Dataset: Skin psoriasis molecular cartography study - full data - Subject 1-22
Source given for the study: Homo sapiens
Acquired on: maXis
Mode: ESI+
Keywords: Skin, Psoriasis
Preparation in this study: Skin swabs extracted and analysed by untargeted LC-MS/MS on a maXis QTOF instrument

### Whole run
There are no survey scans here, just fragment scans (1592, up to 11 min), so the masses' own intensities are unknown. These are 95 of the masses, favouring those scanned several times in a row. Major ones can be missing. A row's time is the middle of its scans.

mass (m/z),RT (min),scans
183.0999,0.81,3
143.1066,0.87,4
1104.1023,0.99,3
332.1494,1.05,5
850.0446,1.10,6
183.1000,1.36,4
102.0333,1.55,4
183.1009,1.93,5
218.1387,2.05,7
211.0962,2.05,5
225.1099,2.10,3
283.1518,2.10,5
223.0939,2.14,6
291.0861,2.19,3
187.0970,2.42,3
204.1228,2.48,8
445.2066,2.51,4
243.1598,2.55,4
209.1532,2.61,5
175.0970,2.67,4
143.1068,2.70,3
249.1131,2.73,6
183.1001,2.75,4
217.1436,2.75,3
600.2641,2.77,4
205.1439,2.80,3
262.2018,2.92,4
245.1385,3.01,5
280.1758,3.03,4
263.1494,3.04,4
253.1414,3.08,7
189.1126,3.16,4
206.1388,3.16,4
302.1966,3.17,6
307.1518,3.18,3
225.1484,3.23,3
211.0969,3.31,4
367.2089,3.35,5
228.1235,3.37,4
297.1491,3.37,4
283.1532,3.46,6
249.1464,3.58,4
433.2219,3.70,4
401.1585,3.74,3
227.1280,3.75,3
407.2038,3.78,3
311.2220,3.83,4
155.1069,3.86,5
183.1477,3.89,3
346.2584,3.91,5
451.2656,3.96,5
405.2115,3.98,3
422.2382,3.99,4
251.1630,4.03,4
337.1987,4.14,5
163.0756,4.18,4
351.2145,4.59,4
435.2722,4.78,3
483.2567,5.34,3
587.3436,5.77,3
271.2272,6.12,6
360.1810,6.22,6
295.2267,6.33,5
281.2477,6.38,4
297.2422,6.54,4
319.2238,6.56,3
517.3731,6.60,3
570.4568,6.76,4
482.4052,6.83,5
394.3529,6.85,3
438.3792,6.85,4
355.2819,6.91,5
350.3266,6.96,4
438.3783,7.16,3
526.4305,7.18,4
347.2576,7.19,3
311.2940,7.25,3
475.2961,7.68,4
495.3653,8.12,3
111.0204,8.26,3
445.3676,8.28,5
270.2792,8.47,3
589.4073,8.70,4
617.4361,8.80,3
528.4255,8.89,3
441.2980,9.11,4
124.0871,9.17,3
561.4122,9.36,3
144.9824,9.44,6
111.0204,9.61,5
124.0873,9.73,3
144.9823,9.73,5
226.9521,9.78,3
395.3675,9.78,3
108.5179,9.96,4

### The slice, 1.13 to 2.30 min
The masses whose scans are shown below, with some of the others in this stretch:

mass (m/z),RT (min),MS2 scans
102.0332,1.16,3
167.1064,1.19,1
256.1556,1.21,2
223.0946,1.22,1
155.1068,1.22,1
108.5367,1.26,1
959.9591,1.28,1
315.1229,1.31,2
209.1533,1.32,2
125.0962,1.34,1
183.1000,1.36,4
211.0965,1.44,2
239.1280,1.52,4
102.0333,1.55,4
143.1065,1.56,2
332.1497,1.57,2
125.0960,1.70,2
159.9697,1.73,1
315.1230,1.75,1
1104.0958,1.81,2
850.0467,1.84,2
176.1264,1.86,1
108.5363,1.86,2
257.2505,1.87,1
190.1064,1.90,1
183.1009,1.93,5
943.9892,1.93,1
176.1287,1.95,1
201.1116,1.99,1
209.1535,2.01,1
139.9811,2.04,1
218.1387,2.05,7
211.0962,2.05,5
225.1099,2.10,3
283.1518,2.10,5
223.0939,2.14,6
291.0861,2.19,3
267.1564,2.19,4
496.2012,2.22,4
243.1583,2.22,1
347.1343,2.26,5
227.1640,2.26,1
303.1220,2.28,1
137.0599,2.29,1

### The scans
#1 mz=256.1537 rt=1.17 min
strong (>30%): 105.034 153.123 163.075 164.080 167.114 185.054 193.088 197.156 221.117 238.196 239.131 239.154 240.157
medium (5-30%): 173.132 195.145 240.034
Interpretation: Tentative composition C13H22NO4+. The call may need more than this one scan.

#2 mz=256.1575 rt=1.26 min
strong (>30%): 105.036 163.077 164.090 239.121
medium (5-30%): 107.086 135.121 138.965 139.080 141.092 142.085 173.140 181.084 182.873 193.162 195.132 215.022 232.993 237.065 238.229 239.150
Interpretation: By mass alone: 107.086 C8H11+.

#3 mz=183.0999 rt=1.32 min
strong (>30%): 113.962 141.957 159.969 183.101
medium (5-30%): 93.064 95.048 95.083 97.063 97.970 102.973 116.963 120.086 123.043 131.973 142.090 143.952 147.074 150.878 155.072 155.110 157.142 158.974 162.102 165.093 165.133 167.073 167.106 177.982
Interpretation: Tentative composition C10H15O3+. This scan alone may not settle the call. Much of the strong signal is not assigned to this ion.

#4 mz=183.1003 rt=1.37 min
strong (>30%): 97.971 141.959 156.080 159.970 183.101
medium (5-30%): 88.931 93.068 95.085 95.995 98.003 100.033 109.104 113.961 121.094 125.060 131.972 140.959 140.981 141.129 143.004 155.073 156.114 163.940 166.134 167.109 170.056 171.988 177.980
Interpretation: Tentative composition C10H15O3+. This scan alone may not settle the call. Much of the strong signal is not assigned to this ion.

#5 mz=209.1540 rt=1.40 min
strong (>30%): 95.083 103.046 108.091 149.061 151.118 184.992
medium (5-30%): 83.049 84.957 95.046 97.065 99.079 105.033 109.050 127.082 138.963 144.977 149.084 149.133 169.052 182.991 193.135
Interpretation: Tentative composition C13H21O2+. This ion alone may not settle the call. Much of the strong signal is not assigned to this ion.

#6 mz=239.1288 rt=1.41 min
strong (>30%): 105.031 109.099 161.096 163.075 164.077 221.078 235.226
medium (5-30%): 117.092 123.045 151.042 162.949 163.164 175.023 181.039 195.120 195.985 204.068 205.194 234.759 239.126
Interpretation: Tentative composition C13H19O4+. This scan alone may not settle the call. Much of the strong signal is not assigned to this ion.

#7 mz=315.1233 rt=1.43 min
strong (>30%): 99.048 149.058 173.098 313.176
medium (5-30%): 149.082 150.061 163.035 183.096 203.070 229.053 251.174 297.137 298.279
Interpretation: Tentative composition C18H19O5+. This scan alone may not settle the call. Much of the strong signal is not assigned to this ion.

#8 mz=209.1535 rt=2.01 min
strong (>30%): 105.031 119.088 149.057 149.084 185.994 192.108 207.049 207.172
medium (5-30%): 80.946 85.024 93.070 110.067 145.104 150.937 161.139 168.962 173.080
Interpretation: Tentative composition C13H21O2+. This ion alone may not settle the call. Much of the strong signal is not assigned to this ion.

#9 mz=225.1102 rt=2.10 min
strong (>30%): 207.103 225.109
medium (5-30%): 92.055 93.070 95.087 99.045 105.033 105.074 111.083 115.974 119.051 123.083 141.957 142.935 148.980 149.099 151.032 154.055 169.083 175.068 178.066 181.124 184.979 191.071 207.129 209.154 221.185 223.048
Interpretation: Tentative composition C10H18NaO4+. This scan alone may not settle the call. Much of the strong signal is not assigned to this ion.

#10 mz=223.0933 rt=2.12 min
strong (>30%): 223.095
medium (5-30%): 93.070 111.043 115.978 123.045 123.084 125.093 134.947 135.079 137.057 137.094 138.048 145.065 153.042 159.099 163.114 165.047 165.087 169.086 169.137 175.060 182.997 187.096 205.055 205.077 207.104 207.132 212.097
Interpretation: Tentative composition C10H16NaO4+. This scan alone may not settle the call.

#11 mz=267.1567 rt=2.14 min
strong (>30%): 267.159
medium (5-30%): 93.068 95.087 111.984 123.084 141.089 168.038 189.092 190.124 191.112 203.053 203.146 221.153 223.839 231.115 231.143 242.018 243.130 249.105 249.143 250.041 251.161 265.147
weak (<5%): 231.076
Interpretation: Tentative composition C15H23O4+. The call may need more than this one scan. Much of the strong signal is not assigned to this ion.

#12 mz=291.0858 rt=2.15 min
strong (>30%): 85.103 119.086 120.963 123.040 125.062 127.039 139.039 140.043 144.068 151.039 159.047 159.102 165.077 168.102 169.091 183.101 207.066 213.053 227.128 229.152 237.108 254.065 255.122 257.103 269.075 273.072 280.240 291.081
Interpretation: By mass alone: 119.086 C9H11+.

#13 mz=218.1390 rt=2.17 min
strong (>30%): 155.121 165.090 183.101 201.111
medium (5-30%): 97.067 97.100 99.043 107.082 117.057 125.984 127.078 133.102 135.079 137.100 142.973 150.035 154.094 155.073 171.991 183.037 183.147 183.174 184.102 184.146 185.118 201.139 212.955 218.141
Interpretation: Composition C10H20NO4+; not identified further. Much of the strong signal is not assigned to this ion.

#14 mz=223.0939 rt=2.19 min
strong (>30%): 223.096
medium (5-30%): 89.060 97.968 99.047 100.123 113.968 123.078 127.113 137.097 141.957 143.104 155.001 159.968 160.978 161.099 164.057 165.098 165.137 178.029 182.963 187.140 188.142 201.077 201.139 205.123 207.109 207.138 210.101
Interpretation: By mass alone: 137.097 C9H13O+, 89.060 C4H9O2+.

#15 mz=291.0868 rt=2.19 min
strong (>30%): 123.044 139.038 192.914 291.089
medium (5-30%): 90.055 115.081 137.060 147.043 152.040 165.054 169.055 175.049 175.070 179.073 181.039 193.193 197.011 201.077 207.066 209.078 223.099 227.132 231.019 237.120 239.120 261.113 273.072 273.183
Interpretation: C15H15O6+; most likely C15H14O6 as [M+H]+. No structure assigned. Much of the strong signal is not assigned to this ion.

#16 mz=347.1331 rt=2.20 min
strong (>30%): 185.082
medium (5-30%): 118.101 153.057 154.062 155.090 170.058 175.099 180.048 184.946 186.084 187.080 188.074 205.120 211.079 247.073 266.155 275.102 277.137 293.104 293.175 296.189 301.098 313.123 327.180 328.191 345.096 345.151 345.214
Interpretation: C15H23O9+; most likely C15H22O9 as [M+H]+. No structure assigned. Much of the strong signal is not assigned to this ion.

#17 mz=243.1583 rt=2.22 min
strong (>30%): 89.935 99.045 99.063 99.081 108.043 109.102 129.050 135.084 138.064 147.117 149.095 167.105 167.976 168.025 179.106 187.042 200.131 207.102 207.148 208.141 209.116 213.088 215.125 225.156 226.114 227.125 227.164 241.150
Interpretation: Tentative composition C13H23O4+. Much of the strong signal is not assigned to this ion.

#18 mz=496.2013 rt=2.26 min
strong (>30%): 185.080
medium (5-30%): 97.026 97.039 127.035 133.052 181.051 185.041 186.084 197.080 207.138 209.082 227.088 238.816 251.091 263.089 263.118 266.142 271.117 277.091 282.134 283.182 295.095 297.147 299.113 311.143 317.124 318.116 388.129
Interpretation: C20H34NO13+; most likely C20H30O13 as [M+NH4]+. No structure assigned.
Possible structures for C20H30O13 [M+NH4]+ (probability):
COc1cc(OC2OC(COC3OCC(O)C(O)C3O)C(O)C(O)C2O)cc(OC)c1OC (13%)
Kelampayoside A, COc1cc(OC2OC(COC3OCC(O)(CO)C3O)C(O)C(O)C2O)cc(OC)c1OC (4%)
other (83%)
Fragment ions:
m/z 185.080 C9H13O4+
m/z 197.080 C10H13O4+
m/z 207.138 C13H19O2+
m/z 209.082 C14H11NO+•
m/z 251.091 C13H15O5+
m/z 263.089 C14H15O5+
m/z 271.117 C13H19O6+
m/z 277.091 C11H17O8+
m/z 282.134 C14H20NO5+
m/z 297.147 C19H21O3+
m/z 299.113 C14H19O7+
m/z 317.124 C14H21O8+

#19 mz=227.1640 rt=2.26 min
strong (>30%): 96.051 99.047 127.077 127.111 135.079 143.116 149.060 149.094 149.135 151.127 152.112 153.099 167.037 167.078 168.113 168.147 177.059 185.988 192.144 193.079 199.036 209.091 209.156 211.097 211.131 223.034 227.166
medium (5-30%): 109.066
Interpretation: Tentative composition C13H23O3+. Much of the strong signal is not assigned to this ion.

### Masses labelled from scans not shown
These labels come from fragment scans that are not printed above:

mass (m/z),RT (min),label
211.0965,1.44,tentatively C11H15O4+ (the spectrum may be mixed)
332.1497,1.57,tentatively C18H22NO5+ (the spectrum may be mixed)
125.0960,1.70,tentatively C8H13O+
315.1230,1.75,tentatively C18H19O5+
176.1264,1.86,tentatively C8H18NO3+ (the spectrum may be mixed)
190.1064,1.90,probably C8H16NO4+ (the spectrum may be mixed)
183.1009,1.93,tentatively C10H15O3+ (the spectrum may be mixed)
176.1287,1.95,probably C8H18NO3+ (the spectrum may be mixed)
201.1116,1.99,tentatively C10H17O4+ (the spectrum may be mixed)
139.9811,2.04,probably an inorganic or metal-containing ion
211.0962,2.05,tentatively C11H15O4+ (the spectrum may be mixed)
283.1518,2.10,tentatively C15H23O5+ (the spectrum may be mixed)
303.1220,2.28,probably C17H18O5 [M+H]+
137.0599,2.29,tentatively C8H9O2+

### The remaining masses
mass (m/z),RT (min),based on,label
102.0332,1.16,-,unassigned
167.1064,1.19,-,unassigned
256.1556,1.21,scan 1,tentatively C13H22NO4+
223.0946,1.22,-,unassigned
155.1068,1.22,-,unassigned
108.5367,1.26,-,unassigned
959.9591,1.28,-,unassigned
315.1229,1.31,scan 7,tentatively C18H19O5+ (the spectrum may be mixed)
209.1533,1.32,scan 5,tentatively C13H21O2+ (the spectrum may be mixed)
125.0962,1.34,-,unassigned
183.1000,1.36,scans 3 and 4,tentatively C10H15O3+ (the spectrum may be mixed)
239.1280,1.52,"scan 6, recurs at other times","tentatively C13H19O4+ (the spectrum may be mixed) (perhaps background, or a peak's tail)"
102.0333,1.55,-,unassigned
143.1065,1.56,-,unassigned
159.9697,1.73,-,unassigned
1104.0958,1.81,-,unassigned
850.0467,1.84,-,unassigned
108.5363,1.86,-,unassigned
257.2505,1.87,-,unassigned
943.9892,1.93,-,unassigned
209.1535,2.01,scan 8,tentatively C13H21O2+ (the spectrum may be mixed)
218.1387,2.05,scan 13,probably C10H20NO4+ (the spectrum may be mixed)
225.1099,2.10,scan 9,tentatively C10H18NaO4+ (the spectrum may be mixed)
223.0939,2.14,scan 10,tentatively C10H16NaO4+
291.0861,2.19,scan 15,probably C15H14O6 [M+H]+ (the spectrum may be mixed)
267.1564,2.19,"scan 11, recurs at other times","tentatively C15H23O4+ (the spectrum may be mixed) (perhaps background, or a peak's tail)"
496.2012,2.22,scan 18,probably C20H30O13 [M+NH4]+
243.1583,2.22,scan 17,tentatively C13H23O4+ (the spectrum may be mixed)
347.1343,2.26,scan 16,probably C15H22O9 [M+H]+ (the spectrum may be mixed)
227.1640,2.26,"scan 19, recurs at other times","tentatively C13H23O3+ (the spectrum may be mixed) (perhaps background, or a peak's tail)"